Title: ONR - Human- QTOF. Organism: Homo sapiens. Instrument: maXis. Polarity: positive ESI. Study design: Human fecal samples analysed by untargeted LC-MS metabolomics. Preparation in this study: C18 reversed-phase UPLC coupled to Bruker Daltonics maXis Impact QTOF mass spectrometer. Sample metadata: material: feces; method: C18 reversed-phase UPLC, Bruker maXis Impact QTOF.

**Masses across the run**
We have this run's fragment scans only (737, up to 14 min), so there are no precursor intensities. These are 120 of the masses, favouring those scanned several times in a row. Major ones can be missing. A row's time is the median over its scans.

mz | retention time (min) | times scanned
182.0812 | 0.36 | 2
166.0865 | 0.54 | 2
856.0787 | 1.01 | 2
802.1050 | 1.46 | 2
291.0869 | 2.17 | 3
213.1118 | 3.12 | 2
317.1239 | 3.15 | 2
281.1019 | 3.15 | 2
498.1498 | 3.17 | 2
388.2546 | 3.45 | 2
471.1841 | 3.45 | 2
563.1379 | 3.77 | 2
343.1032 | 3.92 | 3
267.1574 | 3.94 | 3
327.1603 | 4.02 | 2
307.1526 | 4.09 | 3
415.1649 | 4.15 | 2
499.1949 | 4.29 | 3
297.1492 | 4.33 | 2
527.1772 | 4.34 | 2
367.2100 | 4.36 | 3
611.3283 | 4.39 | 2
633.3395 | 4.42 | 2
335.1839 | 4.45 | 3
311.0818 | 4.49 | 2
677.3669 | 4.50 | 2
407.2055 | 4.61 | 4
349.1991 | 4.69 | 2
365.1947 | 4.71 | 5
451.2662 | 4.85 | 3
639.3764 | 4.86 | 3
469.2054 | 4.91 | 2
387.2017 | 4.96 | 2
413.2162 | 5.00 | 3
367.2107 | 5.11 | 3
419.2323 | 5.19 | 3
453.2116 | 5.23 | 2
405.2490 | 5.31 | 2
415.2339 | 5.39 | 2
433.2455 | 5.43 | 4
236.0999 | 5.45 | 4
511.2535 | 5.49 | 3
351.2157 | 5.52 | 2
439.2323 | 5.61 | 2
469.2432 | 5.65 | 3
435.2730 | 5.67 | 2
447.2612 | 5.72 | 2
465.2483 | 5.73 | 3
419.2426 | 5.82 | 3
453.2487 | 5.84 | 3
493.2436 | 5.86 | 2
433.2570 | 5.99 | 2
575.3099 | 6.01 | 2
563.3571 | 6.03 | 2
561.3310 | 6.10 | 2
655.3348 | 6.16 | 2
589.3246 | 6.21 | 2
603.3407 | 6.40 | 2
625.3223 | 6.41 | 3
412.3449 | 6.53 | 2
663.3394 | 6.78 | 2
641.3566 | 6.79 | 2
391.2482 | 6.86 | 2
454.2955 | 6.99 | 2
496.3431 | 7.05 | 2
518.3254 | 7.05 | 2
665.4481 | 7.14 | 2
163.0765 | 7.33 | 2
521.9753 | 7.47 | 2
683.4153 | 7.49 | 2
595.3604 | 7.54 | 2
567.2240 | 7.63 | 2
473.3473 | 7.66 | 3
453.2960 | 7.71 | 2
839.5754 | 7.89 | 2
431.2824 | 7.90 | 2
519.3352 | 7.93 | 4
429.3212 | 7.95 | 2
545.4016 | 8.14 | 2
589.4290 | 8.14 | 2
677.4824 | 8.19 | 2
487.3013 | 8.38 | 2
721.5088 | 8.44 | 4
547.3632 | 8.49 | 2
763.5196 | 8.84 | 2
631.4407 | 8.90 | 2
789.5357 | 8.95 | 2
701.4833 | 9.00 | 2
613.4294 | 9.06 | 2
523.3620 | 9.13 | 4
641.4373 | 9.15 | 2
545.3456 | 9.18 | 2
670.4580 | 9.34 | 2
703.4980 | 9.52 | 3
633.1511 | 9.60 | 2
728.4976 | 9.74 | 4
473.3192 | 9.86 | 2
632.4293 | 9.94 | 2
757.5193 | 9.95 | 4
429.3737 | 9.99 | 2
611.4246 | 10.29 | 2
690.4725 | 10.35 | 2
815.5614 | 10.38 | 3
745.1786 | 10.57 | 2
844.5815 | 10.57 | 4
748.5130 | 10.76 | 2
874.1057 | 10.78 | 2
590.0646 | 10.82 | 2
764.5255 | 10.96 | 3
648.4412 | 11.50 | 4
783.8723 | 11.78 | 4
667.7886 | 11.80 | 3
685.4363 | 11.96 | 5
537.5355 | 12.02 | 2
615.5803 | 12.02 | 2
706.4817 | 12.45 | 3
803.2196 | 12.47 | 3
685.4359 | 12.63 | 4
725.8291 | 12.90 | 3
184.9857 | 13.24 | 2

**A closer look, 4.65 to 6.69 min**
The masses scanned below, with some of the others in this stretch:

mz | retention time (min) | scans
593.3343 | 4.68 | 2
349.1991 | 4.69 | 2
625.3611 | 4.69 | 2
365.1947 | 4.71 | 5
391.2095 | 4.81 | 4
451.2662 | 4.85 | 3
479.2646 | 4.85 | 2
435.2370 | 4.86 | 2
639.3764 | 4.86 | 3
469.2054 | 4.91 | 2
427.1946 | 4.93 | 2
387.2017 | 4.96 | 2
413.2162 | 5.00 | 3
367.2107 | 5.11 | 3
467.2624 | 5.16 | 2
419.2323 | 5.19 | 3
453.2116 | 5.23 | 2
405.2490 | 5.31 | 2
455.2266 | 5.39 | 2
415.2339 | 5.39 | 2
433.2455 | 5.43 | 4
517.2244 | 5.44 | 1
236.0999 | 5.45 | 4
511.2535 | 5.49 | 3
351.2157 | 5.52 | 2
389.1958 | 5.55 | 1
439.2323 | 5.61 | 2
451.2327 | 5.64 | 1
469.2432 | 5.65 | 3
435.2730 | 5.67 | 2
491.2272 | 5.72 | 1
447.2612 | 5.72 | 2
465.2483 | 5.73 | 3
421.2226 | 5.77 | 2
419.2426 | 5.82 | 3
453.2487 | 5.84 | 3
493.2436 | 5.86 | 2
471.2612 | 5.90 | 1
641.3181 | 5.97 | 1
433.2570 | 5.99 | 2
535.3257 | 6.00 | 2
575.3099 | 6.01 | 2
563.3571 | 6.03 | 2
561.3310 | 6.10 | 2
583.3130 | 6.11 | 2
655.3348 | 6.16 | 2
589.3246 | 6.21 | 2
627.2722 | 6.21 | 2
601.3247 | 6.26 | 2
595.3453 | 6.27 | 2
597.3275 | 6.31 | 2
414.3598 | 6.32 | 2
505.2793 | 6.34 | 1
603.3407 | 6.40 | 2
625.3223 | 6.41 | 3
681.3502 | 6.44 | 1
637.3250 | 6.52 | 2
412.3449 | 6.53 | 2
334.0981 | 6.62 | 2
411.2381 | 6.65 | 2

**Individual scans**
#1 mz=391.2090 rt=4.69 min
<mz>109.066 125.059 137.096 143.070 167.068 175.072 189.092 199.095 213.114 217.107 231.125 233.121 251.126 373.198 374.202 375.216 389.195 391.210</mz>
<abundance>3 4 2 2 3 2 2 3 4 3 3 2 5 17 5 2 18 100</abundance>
Best ion formula, uncertain: C20H32NaO6+.
Peaks: 109.066 C7H9O+; 125.059 C7H9O2+; 137.096 C9H13O+; 143.070 C7H11O3+; 167.068 C7H12NaO3+; 175.072 C9H12NaO2+; 189.092 C12H13O2+; 213.114 C11H17O4+; 217.107 C10H17O5+; 373.198 C20H30NaO5+; 391.210 C20H32NaO6+ precursor

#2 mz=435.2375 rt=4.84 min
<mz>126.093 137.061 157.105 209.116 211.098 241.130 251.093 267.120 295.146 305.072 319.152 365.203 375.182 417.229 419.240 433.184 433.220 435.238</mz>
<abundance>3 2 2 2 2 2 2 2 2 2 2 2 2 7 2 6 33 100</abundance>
Best ion formula, uncertain: C22H36NaO7+. This scan alone may not settle the call.

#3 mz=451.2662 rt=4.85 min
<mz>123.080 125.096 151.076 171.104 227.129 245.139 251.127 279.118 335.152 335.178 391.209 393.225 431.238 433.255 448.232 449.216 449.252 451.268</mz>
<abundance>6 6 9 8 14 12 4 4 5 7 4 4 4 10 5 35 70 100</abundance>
Best ion formula, uncertain: C23H40NaO7+. This spectrum alone may not be enough to confirm it.

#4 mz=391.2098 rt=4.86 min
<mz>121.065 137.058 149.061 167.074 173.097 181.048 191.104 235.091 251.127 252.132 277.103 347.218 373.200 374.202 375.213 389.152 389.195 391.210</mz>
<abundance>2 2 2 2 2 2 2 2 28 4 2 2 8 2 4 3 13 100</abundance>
C20H32NaO6+; most likely C20H32O6 as [M+Na]+. No structure assigned.
Ranked candidates for C20H32O6 [M+Na]+: 0.05 COC(=O)C(C)C1CCC(C)(C=CC(=O)C(C)(C)CCCC(C)=O)OO1; 0.05 CC(CCCC1(C)OCC2(CC(=O)O)CCC1O2)C(=O)C=CC(C)(C)O; 0.05 Picronolide, CCC1OC(=O)C(C)C(=O)C(C)C(O)C(C)CC(C)C(=O)C=CC1(C)O; 0.04 Platenolide A, CCC1CC(C)C(=O)C=CC=CCC(C)OC(=O)CC(O)C(OC)C1O; 0.81 none of these
Peaks: 121.065 C8H9O+; 137.058 C6H10NaO2+; 149.061 C9H9O2+; 173.097 C12H13O+; 181.048 C7H10NaO4+; 191.104 C10H16NaO2+; 277.103 C13H18NaO5+; 347.218 C19H32NaO4+; 373.200 C20H30NaO5+; 391.210 C20H32NaO6+ precursor

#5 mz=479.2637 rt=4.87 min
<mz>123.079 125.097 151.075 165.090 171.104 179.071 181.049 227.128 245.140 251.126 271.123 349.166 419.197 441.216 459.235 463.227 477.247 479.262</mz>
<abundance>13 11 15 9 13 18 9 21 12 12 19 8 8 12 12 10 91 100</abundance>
The ion is C26H39O8+. This scan alone may not settle the call.

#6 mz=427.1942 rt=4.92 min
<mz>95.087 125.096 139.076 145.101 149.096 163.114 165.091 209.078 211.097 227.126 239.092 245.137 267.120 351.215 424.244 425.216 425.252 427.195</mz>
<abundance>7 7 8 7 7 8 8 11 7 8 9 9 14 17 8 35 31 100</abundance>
Low-mass fragments fit 145.101 C11H13+, 95.087 C7H11+.

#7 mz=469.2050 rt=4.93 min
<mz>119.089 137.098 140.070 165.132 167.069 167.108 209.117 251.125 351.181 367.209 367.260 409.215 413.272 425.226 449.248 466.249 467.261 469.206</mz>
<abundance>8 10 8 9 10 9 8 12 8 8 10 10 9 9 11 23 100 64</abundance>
Unassigned.

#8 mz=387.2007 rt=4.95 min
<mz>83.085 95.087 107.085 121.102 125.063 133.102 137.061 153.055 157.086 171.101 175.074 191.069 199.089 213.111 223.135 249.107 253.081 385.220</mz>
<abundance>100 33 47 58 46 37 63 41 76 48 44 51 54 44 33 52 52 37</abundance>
C19H31O8+; most likely C19H30O8 as [M+H]+. No structure assigned. This scan alone may not settle the call.
Peaks: 83.085 C6H11+; 107.085 C8H11+; 121.102 C9H13+; 133.102 C10H13+; 137.061 C8H9O2+; 153.055 C8H9O3+; 157.086 C8H13O3+; 171.101 C9H15O3+; 191.069 C11H11O3+; 213.111 C11H17O4+

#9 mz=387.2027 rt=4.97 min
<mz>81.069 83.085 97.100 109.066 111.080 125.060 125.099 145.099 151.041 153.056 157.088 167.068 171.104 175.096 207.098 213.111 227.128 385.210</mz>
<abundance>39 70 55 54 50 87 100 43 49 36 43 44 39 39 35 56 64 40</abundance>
Best ion formula, uncertain: C19H31O8+. This scan alone may not settle the call.

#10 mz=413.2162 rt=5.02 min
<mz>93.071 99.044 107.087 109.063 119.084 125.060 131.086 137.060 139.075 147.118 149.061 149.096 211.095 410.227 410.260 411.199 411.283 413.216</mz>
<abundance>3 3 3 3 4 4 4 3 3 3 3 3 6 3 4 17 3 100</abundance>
Low-mass fragments fit 131.086 C10H11+, 107.087 C8H11+, 93.071 C7H9+.

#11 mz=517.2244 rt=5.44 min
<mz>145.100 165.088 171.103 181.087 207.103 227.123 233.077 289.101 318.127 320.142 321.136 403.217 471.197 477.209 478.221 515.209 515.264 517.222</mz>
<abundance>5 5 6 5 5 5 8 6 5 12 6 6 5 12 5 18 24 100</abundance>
No annotation.

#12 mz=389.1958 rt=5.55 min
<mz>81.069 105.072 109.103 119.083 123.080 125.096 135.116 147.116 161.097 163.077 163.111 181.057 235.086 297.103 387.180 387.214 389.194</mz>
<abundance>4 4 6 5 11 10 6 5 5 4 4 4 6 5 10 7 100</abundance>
Best ion formula, uncertain: C22H29O6+. This spectrum alone may not be enough to confirm it.

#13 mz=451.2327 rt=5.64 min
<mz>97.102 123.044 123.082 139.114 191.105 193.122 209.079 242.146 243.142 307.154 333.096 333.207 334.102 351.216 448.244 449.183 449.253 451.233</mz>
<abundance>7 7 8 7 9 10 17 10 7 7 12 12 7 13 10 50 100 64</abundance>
Best ion formula, uncertain: C22H36NaO8+. This ion alone may not settle the call.

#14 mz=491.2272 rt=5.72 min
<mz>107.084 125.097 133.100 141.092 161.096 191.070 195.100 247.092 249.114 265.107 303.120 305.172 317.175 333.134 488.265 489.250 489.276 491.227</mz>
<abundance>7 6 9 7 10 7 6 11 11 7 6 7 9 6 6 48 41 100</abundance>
Low-mass fragments fit 141.092 C8H13O2+, 125.097 C8H13O+.

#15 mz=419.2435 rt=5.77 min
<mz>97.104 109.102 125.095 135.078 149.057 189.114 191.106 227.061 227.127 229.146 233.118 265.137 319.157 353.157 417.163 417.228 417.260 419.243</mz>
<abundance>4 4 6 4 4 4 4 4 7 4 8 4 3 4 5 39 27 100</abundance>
Best ion formula, uncertain: C24H35O6+. This scan alone may not settle the call.

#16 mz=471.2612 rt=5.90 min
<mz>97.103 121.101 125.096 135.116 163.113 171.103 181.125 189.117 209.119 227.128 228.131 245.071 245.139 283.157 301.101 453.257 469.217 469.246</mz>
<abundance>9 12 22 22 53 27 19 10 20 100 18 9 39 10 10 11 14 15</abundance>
C24H39O9+; most likely C24H38O9 as [M+H]+. No structure assigned.
Peaks: 121.101 C9H13+; 125.096 C8H13O+; 135.116 C10H15+; 163.113 C11H15O+; 171.103 C9H15O3+; 227.128 C12H19O4+; 245.139 C12H21O5+; 283.157 C15H23O5+

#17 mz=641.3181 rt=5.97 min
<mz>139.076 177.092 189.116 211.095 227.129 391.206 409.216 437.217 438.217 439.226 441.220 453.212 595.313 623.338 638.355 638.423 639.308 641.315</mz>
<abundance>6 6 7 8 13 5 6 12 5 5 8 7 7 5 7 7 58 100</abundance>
Neutral losses: CH2O2 to 595.313.

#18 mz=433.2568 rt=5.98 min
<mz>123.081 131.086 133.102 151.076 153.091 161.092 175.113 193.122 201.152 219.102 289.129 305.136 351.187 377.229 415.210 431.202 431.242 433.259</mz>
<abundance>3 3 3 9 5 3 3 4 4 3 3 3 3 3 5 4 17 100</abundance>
Low-mass fragments fit 133.102 C10H13+, 131.086 C10H11+.

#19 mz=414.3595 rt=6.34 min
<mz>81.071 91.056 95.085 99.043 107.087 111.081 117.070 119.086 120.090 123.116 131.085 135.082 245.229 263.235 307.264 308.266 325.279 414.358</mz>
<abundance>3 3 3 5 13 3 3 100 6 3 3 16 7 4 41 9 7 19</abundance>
Formula candidates: C24H48NO4+, score 0.50. Under C24H48NO4+: assigned ions: 135.082 C9H11O+, 119.086 C9H11+, 107.087 C8H11+, 99.043 C5H7O2+.

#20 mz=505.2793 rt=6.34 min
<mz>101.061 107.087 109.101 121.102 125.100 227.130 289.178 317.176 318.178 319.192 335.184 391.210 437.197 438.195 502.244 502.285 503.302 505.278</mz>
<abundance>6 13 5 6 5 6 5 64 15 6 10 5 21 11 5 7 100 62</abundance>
Low-mass fragments fit 121.102 C9H13+, 107.087 C8H11+, 101.061 C5H9O2+.

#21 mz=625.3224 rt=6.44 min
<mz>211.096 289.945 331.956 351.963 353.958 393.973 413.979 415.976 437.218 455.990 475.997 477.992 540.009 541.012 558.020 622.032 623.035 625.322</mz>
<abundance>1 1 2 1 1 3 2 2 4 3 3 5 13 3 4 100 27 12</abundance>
Best ion formula, uncertain: C30H50NaO12+. This scan alone may not settle the call. Much of the strong signal is not assigned to this ion.

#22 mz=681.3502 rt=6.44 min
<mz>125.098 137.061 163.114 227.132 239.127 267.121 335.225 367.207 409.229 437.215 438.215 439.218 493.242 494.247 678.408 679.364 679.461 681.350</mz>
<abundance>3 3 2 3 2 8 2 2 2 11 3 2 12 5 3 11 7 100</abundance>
Unassigned.

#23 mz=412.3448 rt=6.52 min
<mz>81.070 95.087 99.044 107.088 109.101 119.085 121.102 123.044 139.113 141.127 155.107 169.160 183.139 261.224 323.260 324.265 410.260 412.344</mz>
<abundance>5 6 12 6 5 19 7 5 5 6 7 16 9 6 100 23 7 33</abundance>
Best ion formula, uncertain: C24H46NO4+.
Peaks: 81.070 C6H9+; 99.044 C5H7O2+; 109.101 C8H13+; 119.085 C9H11+; 121.102 C9H13+; 123.044 C7H7O2+; 139.113 C9H15O+; 141.127 C9H17O+; 155.107 C9H15O2+; 169.160 C11H21O+; 183.139 C11H19O2+; 323.260 C20H35O3+; 412.344 C24H46NO4+ precursor

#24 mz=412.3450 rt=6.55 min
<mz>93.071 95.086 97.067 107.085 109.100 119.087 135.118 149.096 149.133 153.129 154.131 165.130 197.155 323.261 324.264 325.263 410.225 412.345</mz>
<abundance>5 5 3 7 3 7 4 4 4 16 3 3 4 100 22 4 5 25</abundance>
Best ion formula, uncertain: C24H46NO4+.
Peaks: 93.071 C7H9+; 95.086 C7H11+; 107.085 C8H11+; 119.087 C9H11+; 149.096 C10H13O+; 153.129 C10H17O+; 323.261 C20H35O3+; 412.345 C24H46NO4+ precursor

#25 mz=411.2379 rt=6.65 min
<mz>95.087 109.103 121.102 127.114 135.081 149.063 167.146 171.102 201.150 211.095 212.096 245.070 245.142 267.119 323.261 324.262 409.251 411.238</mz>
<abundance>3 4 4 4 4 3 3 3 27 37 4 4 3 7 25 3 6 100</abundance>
Best ion formula, uncertain: C20H36NaO7+.
Peaks: 121.102 C9H13+; 135.081 C9H11O+; 171.102 C9H15O3+; 201.150 C11H21O3+; 411.238 C20H36NaO7+ precursor

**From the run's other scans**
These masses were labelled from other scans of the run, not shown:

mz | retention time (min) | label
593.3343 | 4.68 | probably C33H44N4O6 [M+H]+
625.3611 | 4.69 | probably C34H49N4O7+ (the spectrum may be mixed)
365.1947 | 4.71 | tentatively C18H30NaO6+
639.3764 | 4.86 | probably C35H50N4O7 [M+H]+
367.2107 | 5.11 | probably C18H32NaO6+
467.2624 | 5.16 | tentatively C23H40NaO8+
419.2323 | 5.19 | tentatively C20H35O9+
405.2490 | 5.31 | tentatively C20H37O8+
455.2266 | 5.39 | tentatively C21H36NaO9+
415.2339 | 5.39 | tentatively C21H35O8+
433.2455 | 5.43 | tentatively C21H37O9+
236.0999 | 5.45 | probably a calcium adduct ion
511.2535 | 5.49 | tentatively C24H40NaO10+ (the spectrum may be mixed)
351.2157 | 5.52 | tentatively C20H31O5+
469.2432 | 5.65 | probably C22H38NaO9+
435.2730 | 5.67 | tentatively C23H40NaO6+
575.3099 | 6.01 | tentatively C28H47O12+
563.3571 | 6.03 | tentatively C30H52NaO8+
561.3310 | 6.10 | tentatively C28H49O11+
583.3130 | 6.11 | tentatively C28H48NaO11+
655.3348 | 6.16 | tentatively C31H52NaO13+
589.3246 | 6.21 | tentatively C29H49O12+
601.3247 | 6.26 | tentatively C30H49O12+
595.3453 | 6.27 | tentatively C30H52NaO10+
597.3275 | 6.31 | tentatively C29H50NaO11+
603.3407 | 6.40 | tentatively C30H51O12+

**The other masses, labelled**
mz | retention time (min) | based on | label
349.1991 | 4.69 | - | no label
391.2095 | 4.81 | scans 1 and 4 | probably C20H32O6 [M+Na]+
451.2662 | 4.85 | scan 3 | tentatively C23H40NaO7+
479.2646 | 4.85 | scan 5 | probably C26H39O8+
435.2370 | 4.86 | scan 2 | tentatively C22H36NaO7+
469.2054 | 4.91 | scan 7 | no label
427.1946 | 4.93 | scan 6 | no label
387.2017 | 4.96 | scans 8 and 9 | probably C19H30O8 [M+H]+
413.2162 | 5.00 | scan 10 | no label
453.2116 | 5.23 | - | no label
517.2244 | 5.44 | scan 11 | no label
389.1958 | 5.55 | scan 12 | tentatively C22H29O6+
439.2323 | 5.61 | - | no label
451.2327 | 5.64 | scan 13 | tentatively C22H36NaO8+
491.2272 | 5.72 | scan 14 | no label
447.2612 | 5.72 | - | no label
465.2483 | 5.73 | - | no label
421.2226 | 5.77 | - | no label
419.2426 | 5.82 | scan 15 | tentatively C24H35O6+
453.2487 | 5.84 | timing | probably [M+H-H2O]+ of the molecule that gives 471.2612 (C24H38O9)
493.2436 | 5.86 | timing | probably [M+Na]+ of the molecule that gives 471.2612 (C24H38O9)
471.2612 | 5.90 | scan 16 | probably C24H38O9 [M+H]+
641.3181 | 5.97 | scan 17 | no label
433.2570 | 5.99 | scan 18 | no label
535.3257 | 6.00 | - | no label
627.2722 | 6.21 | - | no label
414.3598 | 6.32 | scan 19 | no label
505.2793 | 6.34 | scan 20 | no label
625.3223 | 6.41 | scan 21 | tentatively C30H50NaO12+ (the spectrum may be mixed)
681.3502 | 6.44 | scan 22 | no label
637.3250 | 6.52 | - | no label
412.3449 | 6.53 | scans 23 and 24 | tentatively C24H46NO4+
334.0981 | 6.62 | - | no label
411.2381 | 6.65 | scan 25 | tentatively C20H36NaO7+

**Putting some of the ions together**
- At 5.90 min, 3 masses probably come from one molecule, C24H38O9: 471.2612 [M+H]+, 493.2436 [M+Na]+ and 453.2487 [M+H-H2O]+.